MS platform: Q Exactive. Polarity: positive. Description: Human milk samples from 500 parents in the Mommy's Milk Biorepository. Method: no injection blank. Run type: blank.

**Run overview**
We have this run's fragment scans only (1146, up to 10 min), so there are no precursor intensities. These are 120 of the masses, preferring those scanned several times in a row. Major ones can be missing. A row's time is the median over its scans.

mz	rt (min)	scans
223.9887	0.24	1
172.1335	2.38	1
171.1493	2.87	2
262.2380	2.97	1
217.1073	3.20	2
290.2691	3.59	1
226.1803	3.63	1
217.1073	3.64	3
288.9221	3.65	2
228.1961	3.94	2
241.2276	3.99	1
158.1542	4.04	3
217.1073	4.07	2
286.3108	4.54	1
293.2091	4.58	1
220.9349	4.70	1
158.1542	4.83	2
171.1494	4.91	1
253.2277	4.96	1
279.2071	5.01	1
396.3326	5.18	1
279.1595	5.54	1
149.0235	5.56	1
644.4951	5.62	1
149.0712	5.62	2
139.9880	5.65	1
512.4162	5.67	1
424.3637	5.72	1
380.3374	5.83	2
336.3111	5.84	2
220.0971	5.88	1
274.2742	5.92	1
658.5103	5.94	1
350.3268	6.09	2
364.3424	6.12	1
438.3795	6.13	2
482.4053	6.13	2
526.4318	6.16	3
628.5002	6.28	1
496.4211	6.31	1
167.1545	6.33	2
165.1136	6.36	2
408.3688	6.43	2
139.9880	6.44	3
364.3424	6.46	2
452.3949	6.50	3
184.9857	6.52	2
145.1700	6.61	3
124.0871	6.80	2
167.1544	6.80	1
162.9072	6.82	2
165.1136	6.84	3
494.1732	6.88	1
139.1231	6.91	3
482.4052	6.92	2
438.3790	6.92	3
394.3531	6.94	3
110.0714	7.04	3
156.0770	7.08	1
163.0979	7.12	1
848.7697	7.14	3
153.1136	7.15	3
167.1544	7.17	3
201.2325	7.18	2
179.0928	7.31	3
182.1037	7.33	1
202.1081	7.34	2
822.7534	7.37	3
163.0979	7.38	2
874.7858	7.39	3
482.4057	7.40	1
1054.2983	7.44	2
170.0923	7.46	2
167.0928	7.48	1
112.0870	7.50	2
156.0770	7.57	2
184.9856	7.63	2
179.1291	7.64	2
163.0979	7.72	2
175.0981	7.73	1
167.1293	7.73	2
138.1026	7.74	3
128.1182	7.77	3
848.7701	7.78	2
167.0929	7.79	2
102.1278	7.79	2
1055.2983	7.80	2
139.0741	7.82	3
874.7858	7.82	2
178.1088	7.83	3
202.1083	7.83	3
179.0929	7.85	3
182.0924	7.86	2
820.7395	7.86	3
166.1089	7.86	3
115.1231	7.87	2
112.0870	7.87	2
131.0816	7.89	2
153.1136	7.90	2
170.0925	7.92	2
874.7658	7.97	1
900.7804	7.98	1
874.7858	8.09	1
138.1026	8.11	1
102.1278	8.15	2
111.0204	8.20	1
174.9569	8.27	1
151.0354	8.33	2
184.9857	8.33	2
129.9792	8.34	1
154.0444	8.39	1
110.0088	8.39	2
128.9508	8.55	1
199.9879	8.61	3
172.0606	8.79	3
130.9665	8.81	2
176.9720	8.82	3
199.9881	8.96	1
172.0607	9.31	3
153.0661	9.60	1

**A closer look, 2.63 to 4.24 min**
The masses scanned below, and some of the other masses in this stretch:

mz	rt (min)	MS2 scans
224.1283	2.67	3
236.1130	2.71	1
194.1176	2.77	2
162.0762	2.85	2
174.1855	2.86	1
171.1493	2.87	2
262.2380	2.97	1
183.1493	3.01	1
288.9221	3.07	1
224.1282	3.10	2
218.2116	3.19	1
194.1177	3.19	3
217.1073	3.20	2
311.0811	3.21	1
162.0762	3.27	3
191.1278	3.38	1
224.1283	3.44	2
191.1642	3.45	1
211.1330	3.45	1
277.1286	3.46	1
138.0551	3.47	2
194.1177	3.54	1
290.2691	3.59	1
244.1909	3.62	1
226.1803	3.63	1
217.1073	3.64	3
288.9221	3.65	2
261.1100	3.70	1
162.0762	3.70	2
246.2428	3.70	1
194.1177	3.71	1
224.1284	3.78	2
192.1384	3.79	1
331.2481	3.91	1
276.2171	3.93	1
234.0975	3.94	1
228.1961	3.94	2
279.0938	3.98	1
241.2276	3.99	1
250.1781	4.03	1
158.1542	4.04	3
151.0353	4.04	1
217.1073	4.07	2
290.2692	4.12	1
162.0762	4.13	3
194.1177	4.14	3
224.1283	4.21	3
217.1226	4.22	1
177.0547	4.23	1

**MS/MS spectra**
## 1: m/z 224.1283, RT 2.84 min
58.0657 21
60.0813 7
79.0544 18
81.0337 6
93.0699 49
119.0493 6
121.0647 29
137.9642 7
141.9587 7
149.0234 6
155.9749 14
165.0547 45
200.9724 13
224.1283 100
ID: Ion formula C12H18NO3+; adduct and structure open. Estimated probability 1.00.
Assigned peaks: 58.0657 C3H8N+; 60.0813 C3H10N+; 79.0544 C6H7+; 81.0337 C5H5O+; 93.0699 C7H9+; 119.0493 C8H7O+; 121.0647 C8H9O+; 165.0547 C9H9O3+ (loss of C3H9N); 224.1283 C12H18NO3+ (precursor)

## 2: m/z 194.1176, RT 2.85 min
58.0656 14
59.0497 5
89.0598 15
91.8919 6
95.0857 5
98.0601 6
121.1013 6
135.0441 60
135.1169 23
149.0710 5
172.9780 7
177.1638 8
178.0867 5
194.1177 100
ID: Ion formula C11H16NO2+; adduct and structure open. Estimated probability 0.99.
Assigned peaks: 58.0656 C3H8N+; 59.0497 C3H7O+; 95.0857 C7H11+ (loss of C4H5NO2); 98.0601 C5H8NO+ (loss of C6H8O); 121.1013 C9H13+ (loss of C2H3NO2); 135.0441 C8H7O2+ (loss of C3H9N); 135.1169 C10H15+ (loss of CHNO2); 178.0867 C10H12NO2+ (loss of CH4); 194.1177 C11H16NO2+ (precursor)
Ranked candidates: (3-carboxyphenyl)methyl-trimethylazanium, C[N+](C)(C)Cc1cccc(C(=O)O)c1 as [M]+ (22%); (4-carboxyphenyl)methyl-trimethylazanium, C[N+](C)(C)Cc1ccc(C(=O)O)cc1 as [M]+ (17%); 1,3-Benzodioxolylbutanamine, CCC(N)Cc1ccc2c(c1)OCO2 as [M+H]+ (11%); C[N+](C)(C)CC(=O)c1ccc(O)cc1 as [M]+ (in silico) (3%); other (47%)

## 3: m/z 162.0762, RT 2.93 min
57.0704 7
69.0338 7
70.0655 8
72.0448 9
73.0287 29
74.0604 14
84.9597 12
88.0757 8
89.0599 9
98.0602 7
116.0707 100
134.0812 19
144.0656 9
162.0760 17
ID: Ion formula C6H12NO4+; adduct and structure open. Estimated probability 1.00.
Assigned peaks: 57.0704 C4H9+; 69.0338 C4H5O+ (loss of C2H7NO3); 70.0655 C4H8N+ (loss of C2H4O4); 72.0448 C3H6NO+ (loss of C3H6O3); 73.0287 C3H5O2+ (loss of C3H7NO2); 74.0604 C3H8NO+ (loss of C3H4O3); 88.0757 C4H10NO+ (loss of C2H2O3); 89.0599 C4H9O2+ (loss of C2H3NO2); 98.0602 C5H8NO+ (loss of CH2O2 + H2O); 116.0707 C5H10NO2+ (loss of CH2O2); 134.0812 C5H12NO3+ (loss of CO); 144.0656 C6H10NO3+ (loss of H2O); 162.0760 C6H12NO4+ (precursor)

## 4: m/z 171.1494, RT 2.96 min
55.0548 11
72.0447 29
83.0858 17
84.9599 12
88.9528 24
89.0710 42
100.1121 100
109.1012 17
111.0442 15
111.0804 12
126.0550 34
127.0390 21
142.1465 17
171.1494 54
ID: Ion C9H19N2O+, likely [M+H]+ of C9H18N2O; structure open. Estimated probability 0.90.
Assigned peaks: 55.0548 C4H7+; 72.0447 C3H6NO+ (loss of C6H13N); 83.0858 C6H11+ (loss of C3H8N2O); 89.0710 C3H9N2O+ (loss of C6H10); 100.1121 C6H14N+ (loss of C3H5NO); 109.1012 C8H13+ (loss of CH6N2O); 111.0804 C7H11O+ (loss of C2H8N2); 171.1494 C9H19N2O+ (precursor)

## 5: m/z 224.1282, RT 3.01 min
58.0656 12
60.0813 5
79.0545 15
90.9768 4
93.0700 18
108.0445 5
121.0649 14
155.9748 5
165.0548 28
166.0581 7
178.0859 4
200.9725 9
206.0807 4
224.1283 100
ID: Ion formula C12H18NO3+; adduct and structure open. Estimated probability 1.00.
Assigned peaks: 58.0656 C3H8N+; 60.0813 C3H10N+; 79.0545 C6H7+; 93.0700 C7H9+; 108.0445 C6H6NO+; 121.0649 C8H9O+; 165.0548 C9H9O3+ (loss of C3H9N); 178.0859 C10H12NO2+ (loss of C2H6O); 224.1283 C12H18NO3+ (precursor)

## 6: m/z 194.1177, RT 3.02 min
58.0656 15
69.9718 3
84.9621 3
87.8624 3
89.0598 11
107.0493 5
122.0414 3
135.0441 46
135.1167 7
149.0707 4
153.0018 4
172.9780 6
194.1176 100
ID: Ion formula C11H16NO2+; adduct and structure open. Estimated probability 0.99.
Assigned peaks: 58.0656 C3H8N+; 107.0493 C7H7O+ (loss of C4H9NO); 135.0441 C8H7O2+ (loss of C3H9N); 135.1167 C10H15+ (loss of CHNO2); 194.1176 C11H16NO2+ (precursor)
Ranked candidates: (3-carboxyphenyl)methyl-trimethylazanium, C[N+](C)(C)Cc1cccc(C(=O)O)c1 as [M]+ (22%); (4-carboxyphenyl)methyl-trimethylazanium, C[N+](C)(C)Cc1ccc(C(=O)O)cc1 as [M]+ (17%); 1,3-Benzodioxolylbutanamine, CCC(N)Cc1ccc2c(c1)OCO2 as [M+H]+ (11%); C[N+](C)(C)CC(=O)c1ccc(O)cc1 as [M]+ (in silico) (3%); other (47%)

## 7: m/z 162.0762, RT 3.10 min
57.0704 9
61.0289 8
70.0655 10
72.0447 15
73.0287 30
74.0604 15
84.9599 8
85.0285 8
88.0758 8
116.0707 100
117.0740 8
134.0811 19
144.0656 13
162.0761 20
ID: Ion formula C6H12NO4+; adduct and structure open. Estimated probability 1.00.
Assigned peaks: 57.0704 C4H9+; 61.0289 C2H5O2+; 70.0655 C4H8N+ (loss of C2H4O4); 72.0447 C3H6NO+ (loss of C3H6O3); 73.0287 C3H5O2+ (loss of C3H7NO2); 74.0604 C3H8NO+ (loss of C3H4O3); 85.0285 C4H5O2+ (loss of C2H7NO2); 88.0758 C4H10NO+ (loss of C2H2O3); 116.0707 C5H10NO2+ (loss of CH2O2); 134.0811 C5H12NO3+ (loss of CO); 144.0656 C6H10NO3+ (loss of H2O); 162.0761 C6H12NO4+ (precursor)

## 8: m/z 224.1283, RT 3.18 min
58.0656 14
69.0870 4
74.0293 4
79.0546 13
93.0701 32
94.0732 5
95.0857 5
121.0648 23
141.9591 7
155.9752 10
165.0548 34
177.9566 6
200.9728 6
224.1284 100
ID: Ion formula C12H18NO3+; adduct and structure open. Estimated probability 1.00.
Assigned peaks: 58.0656 C3H8N+; 79.0546 C6H7+; 93.0701 C7H9+; 95.0857 C7H11+; 121.0648 C8H9O+; 165.0548 C9H9O3+ (loss of C3H9N); 224.1284 C12H18NO3+ (precursor)

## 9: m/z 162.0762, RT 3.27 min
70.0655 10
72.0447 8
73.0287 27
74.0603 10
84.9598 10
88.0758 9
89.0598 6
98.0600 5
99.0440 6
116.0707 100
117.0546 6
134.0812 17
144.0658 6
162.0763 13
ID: Ion formula C6H12NO4+; adduct and structure open. Estimated probability 1.00.
Assigned peaks: 70.0655 C4H8N+ (loss of C2H4O4); 72.0447 C3H6NO+ (loss of C3H6O3); 73.0287 C3H5O2+ (loss of C3H7NO2); 74.0603 C3H8NO+ (loss of C3H4O3); 88.0758 C4H10NO+ (loss of C2H2O3); 89.0598 C4H9O2+ (loss of C2H3NO2); 98.0600 C5H8NO+ (loss of CH2O2 + H2O); 99.0440 C5H7O2+ (loss of CH5NO2); 116.0707 C5H10NO2+ (loss of CH2O2); 117.0546 C5H9O3+ (loss of CH3NO); 134.0812 C5H12NO3+ (loss of CO); 144.0658 C6H10NO3+ (loss of H2O); 162.0763 C6H12NO4+ (precursor)

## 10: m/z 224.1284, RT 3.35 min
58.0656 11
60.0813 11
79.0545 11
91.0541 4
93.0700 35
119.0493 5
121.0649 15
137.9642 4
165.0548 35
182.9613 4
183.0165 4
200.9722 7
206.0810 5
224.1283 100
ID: Ion formula C12H18NO3+; adduct and structure open. Estimated probability 1.00.
Assigned peaks: 58.0656 C3H8N+; 60.0813 C3H10N+; 79.0545 C6H7+; 91.0541 C7H7+; 93.0700 C7H9+; 119.0493 C8H7O+; 121.0649 C8H9O+; 165.0548 C9H9O3+ (loss of C3H9N); 224.1283 C12H18NO3+ (precursor)
Ranked candidates for C12H18NO3 [M]+: tyrosine betaine, C[N+](C)(C)C(Cc1ccc(O)cc1)C(=O)O (10%); C[N+](C)(C)CC(OC(=O)O)c1ccccc1 (in silico) (5%); other (85%)

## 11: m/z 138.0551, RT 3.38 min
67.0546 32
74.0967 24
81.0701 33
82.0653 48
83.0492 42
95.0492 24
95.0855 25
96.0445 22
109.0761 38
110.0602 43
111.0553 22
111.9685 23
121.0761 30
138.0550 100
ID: Ion formula C7H8NO2+; adduct and structure open. Estimated probability 0.95.
Assigned peaks: 67.0546 C5H7+ (loss of C2HNO2); 82.0653 C5H8N+ (loss of C2O2); 83.0492 C5H7O+ (loss of C2HNO); 95.0492 C6H7O+ (loss of HNCO); 96.0445 C5H6NO+ (loss of C2H2O); 110.0602 C6H8NO+ (loss of CO); 138.0550 C7H8NO2+ (precursor)

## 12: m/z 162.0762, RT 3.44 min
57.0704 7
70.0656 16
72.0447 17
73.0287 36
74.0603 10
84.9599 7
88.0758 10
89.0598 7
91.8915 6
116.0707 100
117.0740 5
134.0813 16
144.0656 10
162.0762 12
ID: Ion formula C6H12NO4+; adduct and structure open. Estimated probability 1.00.
Assigned peaks: 57.0704 C4H9+; 70.0656 C4H8N+ (loss of C2H4O4); 72.0447 C3H6NO+ (loss of C3H6O3); 73.0287 C3H5O2+ (loss of C3H7NO2); 74.0603 C3H8NO+ (loss of C3H4O3); 88.0758 C4H10NO+ (loss of C2H2O3); 89.0598 C4H9O2+ (loss of C2H3NO2); 116.0707 C5H10NO2+ (loss of CH2O2); 134.0813 C5H12NO3+ (loss of CO); 144.0656 C6H10NO3+ (loss of H2O); 162.0762 C6H12NO4+ (precursor)

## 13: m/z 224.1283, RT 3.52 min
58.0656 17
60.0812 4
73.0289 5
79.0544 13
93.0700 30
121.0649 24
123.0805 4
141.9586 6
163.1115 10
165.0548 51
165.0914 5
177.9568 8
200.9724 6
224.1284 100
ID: Ion formula C12H18NO3+; adduct and structure open. Estimated probability 1.00.
Assigned peaks: 58.0656 C3H8N+; 60.0812 C3H10N+; 73.0289 C3H5O2+; 79.0544 C6H7+; 93.0700 C7H9+; 121.0649 C8H9O+; 123.0805 C8H11O+; 163.1115 C11H15O+ (loss of CH3NO2); 165.0548 C9H9O3+ (loss of C3H9N); 165.0914 C10H13O2+ (loss of C2H5NO); 224.1284 C12H18NO3+ (precursor)

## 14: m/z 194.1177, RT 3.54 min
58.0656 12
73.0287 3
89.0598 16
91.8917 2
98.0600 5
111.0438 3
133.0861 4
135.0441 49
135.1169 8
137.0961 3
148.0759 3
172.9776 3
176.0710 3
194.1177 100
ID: Ion formula C11H16NO2+; adduct and structure open. Estimated probability 0.99.
Assigned peaks: 58.0656 C3H8N+; 73.0287 C3H5O2+; 98.0600 C5H8NO+ (loss of C6H8O); 111.0438 C6H7O2+ (loss of C5H9N); 135.0441 C8H7O2+ (loss of C3H9N); 135.1169 C10H15+ (loss of CHNO2); 137.0961 C9H13O+ (loss of C2H3NO); 148.0759 C9H10NO+ (loss of C2H6O); 194.1177 C11H16NO2+ (precursor)
Ranked candidates: (3-carboxyphenyl)methyl-trimethylazanium, C[N+](C)(C)Cc1cccc(C(=O)O)c1 as [M]+ (22%); (4-carboxyphenyl)methyl-trimethylazanium, C[N+](C)(C)Cc1ccc(C(=O)O)cc1 as [M]+ (17%); 1,3-Benzodioxolylbutanamine, CCC(N)Cc1ccc2c(c1)OCO2 as [M+H]+ (11%); C[N+](C)(C)CC(=O)c1ccc(O)cc1 as [M]+ (in silico) (3%); other (47%)

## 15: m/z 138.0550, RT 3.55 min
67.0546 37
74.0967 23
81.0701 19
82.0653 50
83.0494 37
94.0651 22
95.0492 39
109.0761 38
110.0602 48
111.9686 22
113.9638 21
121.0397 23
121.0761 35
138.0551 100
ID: Ion formula C7H8NO2+; adduct and structure open. Estimated probability 0.99.
Assigned peaks: 67.0546 C5H7+ (loss of C2HNO2); 82.0653 C5H8N+ (loss of C2O2); 83.0494 C5H7O+ (loss of C2HNO); 94.0651 C6H8N+ (loss of CO2); 95.0492 C6H7O+ (loss of HNCO); 110.0602 C6H8NO+ (loss of CO); 138.0551 C7H8NO2+ (precursor)

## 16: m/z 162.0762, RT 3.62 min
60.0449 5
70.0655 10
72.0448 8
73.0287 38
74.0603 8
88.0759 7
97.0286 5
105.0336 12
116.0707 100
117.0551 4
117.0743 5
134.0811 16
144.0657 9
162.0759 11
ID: Ion C6H12NO4+, likely [M+H]+ of C6H11NO4; structure open. Estimated probability 0.89.
Assigned peaks: 60.0449 C2H6NO+; 70.0655 C4H8N+ (loss of C2H4O4); 72.0448 C3H6NO+ (loss of C3H6O3); 73.0287 C3H5O2+ (loss of C3H7NO2); 74.0603 C3H8NO+ (loss of C3H4O3); 88.0759 C4H10NO+ (loss of C2H2O3); 97.0286 C5H5O2+; 116.0707 C5H10NO2+ (loss of CH2O2); 117.0551 C5H9O3+ (loss of CH3NO); 134.0811 C5H12NO3+ (loss of CO); 144.0657 C6H10NO3+ (loss of H2O); 162.0759 C6H12NO4+ (precursor)

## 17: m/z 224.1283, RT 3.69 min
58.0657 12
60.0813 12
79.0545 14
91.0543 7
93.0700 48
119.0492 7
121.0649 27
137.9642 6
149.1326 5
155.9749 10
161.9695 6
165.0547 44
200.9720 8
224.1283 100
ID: Ion formula C12H18NO3+; adduct and structure open. Estimated probability 1.00.
Assigned peaks: 58.0657 C3H8N+; 60.0813 C3H10N+; 79.0545 C6H7+; 91.0543 C7H7+; 93.0700 C7H9+; 119.0492 C8H7O+; 121.0649 C8H9O+; 149.1326 C11H17+ (loss of CHNO3); 165.0547 C9H9O3+ (loss of C3H9N); 224.1283 C12H18NO3+ (precursor)
Ranked candidates for C12H18NO3 [M]+: tyrosine betaine, C[N+](C)(C)C(Cc1ccc(O)cc1)C(=O)O (10%); C[N+](C)(C)CC(OC(=O)O)c1ccccc1 (in silico) (5%); other (85%)

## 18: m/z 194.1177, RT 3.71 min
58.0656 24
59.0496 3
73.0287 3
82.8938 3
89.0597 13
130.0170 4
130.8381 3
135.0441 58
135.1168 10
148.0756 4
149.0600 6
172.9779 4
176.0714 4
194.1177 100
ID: Ion formula C11H16NO2+; adduct and structure open. Estimated probability 0.99.
Assigned peaks: 58.0656 C3H8N+; 59.0496 C3H7O+; 73.0287 C3H5O2+; 135.0441 C8H7O2+ (loss of C3H9N); 135.1168 C10H15+ (loss of CHNO2); 148.0756 C9H10NO+ (loss of C2H6O); 149.0600 C9H9O2+ (loss of C2H7N); 194.1177 C11H16NO2+ (precursor)
Ranked candidates: (3-carboxyphenyl)methyl-trimethylazanium, C[N+](C)(C)Cc1cccc(C(=O)O)c1 as [M]+ (22%); (4-carboxyphenyl)methyl-trimethylazanium, C[N+](C)(C)Cc1ccc(C(=O)O)cc1 as [M]+ (17%); 1,3-Benzodioxolylbutanamine, CCC(N)Cc1ccc2c(c1)OCO2 as [M+H]+ (11%); C[N+](C)(C)CC(=O)c1ccc(O)cc1 as [M]+ (in silico) (3%); other (47%)

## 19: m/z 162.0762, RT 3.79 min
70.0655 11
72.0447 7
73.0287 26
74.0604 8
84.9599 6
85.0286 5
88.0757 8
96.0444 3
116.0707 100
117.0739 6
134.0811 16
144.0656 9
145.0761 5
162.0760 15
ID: Ion C6H12NO4+, likely [M+H]+ of C6H11NO4; structure open. Estimated probability 0.87.
Assigned peaks: 70.0655 C4H8N+ (loss of C2H4O4); 72.0447 C3H6NO+ (loss of C3H6O3); 73.0287 C3H5O2+ (loss of C3H7NO2); 74.0604 C3H8NO+ (loss of C3H4O3); 85.0286 C4H5O2+ (loss of C2H7NO2); 88.0757 C4H10NO+ (loss of C2H2O3); 116.0707 C5H10NO2+ (loss of CH2O2); 134.0811 C5H12NO3+ (loss of CO); 144.0656 C6H10NO3+ (loss of H2O); 162.0760 C6H12NO4+ (precursor)

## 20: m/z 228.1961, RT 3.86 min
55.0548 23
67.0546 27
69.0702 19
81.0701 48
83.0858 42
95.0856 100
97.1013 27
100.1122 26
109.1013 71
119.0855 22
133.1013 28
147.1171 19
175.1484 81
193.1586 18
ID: Ion formula C13H26NO2+; adduct and structure open. Estimated probability 1.00. Class: Fatty Acyls.
Assigned peaks: 55.0548 C4H7+; 67.0546 C5H7+; 69.0702 C5H9+; 81.0701 C6H9+; 83.0858 C6H11+; 95.0856 C7H11+; 97.1013 C7H13+; 100.1122 C6H14N+; 109.1013 C8H13+; 119.0855 C9H11+; 133.1013 C10H13+; 147.1171 C11H15+; 175.1484 C13H19+ (loss of 2 H2O + NH3); 193.1586 C13H21O+ (loss of H2O + NH3)

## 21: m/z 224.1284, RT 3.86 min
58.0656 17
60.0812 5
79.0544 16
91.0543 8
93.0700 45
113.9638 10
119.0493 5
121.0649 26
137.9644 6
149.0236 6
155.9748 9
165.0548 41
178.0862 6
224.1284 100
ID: Ion formula C12H18NO3+; adduct and structure open. Estimated probability 1.00.
Assigned peaks: 58.0656 C3H8N+; 60.0812 C3H10N+; 79.0544 C6H7+; 91.0543 C7H7+; 93.0700 C7H9+; 119.0493 C8H7O+; 121.0649 C8H9O+; 165.0548 C9H9O3+ (loss of C3H9N); 178.0862 C10H12NO2+ (loss of C2H6O); 224.1284 C12H18NO3+ (precursor)

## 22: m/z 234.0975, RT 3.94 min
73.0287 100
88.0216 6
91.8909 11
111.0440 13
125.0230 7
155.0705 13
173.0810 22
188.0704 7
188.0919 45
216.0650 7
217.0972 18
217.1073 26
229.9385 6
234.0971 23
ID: Ion formula C9H16NO6+; adduct and structure open. Estimated probability 0.97.
Assigned peaks: 73.0287 C3H5O2+; 111.0440 C6H7O2+; 125.0230 C6H5O3+; 155.0705 C8H11O3+ (loss of CH5NO3); 173.0810 C8H13O4+ (loss of CH3NO2); 188.0919 C8H14NO4+ (loss of CH2O2); 234.0971 C9H16NO6+ (precursor)
Ranked candidates for C9H15NO6 [M+H]+: 2-[bis(2-formyloxyethyl)amino]ethyl formate, O=COCCN(CCOC=O)CCOC=O (17%); 2-[(1-carboxy-2-methylpropyl)amino]butanedioic acid, CC(C)C(NC(CC(=O)O)C(=O)O)C(=O)O (4%); 2-[[(1S)-1-carboxyethyl]amino]hexanedioic acid, CC(NC(CCCC(=O)O)C(=O)O)C(=O)O (3%); other (76%)

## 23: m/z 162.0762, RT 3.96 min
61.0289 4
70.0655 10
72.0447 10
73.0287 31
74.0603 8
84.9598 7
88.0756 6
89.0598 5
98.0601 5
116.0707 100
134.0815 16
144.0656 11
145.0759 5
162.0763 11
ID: Ion formula C6H12NO4+; adduct and structure open. Estimated probability 1.00.
Assigned peaks: 70.0655 C4H8N+ (loss of C2H4O4); 72.0447 C3H6NO+ (loss of C3H6O3); 73.0287 C3H5O2+ (loss of C3H7NO2); 74.0603 C3H8NO+ (loss of C3H4O3); 88.0756 C4H10NO+ (loss of C2H2O3); 89.0598 C4H9O2+ (loss of C2H3NO2); 98.0601 C5H8NO+ (loss of CH2O2 + H2O); 116.0707 C5H10NO2+ (loss of CH2O2); 134.0815 C5H12NO3+ (loss of CO); 144.0656 C6H10NO3+ (loss of H2O); 162.0763 C6H12NO4+ (precursor)

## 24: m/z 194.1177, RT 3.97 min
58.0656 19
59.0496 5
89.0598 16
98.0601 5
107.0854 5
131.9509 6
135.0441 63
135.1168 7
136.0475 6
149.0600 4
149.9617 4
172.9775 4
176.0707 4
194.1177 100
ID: Ion formula C11H16NO2+; adduct and structure open. Estimated probability 0.99.
Assigned peaks: 58.0656 C3H8N+; 59.0496 C3H7O+; 98.0601 C5H8NO+ (loss of C6H8O); 107.0854 C8H11+ (loss of C3H5NO2); 135.0441 C8H7O2+ (loss of C3H9N); 135.1168 C10H15+ (loss of CHNO2); 149.0600 C9H9O2+ (loss of C2H7N); 194.1177 C11H16NO2+ (precursor)
Ranked candidates: (3-carboxyphenyl)methyl-trimethylazanium, C[N+](C)(C)Cc1cccc(C(=O)O)c1 as [M]+ (22%); (4-carboxyphenyl)methyl-trimethylazanium, C[N+](C)(C)Cc1ccc(C(=O)O)cc1 as [M]+ (17%); 1,3-Benzodioxolylbutanamine, CCC(N)Cc1ccc2c(c1)OCO2 as [M+H]+ (11%); C[N+](C)(C)CC(=O)c1ccc(O)cc1 as [M]+ (in silico) (3%); other (47%)

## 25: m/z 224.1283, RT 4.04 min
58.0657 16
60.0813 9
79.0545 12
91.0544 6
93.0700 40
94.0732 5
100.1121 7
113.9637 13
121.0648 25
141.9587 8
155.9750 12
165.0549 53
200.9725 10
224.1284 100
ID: Ion formula C12H18NO3+; adduct and structure open. Estimated probability 1.00.
Assigned peaks: 58.0657 C3H8N+; 60.0813 C3H10N+; 79.0545 C6H7+; 91.0544 C7H7+; 93.0700 C7H9+; 100.1121 C6H14N+; 121.0648 C8H9O+; 165.0549 C9H9O3+ (loss of C3H9N); 224.1284 C12H18NO3+ (precursor)

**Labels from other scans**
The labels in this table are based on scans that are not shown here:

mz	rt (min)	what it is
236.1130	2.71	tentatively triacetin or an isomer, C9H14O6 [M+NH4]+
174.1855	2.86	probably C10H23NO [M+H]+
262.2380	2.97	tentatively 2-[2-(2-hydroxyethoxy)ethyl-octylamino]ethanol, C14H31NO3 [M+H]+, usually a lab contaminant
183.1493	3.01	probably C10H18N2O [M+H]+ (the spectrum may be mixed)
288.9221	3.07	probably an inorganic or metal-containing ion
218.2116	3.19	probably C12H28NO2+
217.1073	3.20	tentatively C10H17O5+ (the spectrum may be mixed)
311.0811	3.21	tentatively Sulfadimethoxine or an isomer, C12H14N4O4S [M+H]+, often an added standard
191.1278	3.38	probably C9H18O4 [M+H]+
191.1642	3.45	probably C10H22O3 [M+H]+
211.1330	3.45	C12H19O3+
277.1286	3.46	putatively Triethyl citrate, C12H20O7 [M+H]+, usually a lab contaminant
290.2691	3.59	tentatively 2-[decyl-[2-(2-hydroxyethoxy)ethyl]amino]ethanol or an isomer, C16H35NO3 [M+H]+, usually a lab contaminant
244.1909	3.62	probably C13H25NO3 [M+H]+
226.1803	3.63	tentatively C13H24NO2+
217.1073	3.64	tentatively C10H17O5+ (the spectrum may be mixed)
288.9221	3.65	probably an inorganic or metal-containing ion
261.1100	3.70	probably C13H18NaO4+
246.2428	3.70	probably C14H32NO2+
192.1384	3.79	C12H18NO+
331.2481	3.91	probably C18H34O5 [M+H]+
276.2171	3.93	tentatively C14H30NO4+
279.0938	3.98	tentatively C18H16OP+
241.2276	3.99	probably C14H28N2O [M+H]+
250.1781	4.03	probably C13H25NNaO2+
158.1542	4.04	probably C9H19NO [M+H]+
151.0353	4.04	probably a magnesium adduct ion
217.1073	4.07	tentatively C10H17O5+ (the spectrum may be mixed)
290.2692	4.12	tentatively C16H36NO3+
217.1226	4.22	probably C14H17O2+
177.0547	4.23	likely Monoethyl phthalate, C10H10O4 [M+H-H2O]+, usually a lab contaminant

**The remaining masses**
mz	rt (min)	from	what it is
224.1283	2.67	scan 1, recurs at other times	C12H18NO3+ (perhaps background, or a peak's tail)
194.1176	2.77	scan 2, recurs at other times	C11H16NO2+ (perhaps background, or a peak's tail)
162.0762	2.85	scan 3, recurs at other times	C6H12NO4+ (perhaps background, or a peak's tail)
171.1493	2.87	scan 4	probably C9H18N2O [M+H]+
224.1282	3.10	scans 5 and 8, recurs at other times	C12H18NO3+ (perhaps background, or a peak's tail)
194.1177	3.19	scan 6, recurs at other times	C11H16NO2+ (perhaps background, or a peak's tail)
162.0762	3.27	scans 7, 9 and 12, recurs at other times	C6H12NO4+ (perhaps background, or a peak's tail)
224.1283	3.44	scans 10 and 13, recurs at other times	C12H18NO3+ (perhaps background, or a peak's tail)
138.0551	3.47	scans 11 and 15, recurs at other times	C7H8NO2+ (perhaps background, or a peak's tail)
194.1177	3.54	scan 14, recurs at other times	C11H16NO2+ (perhaps background, or a peak's tail)
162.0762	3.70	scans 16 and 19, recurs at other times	probably C6H11NO4 [M+H]+ (perhaps background, or a peak's tail)
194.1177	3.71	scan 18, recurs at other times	C11H16NO2+ (perhaps background, or a peak's tail)
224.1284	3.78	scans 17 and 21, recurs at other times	C12H18NO3+ (perhaps background, or a peak's tail)
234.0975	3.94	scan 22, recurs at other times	C9H16NO6+ (perhaps background, or a peak's tail)
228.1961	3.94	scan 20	C13H26NO2+
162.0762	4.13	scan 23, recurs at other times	C6H12NO4+ (perhaps background, or a peak's tail)
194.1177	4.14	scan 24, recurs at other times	C11H16NO2+ (perhaps background, or a peak's tail)
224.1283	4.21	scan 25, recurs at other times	C12H18NO3+ (perhaps background, or a peak's tail)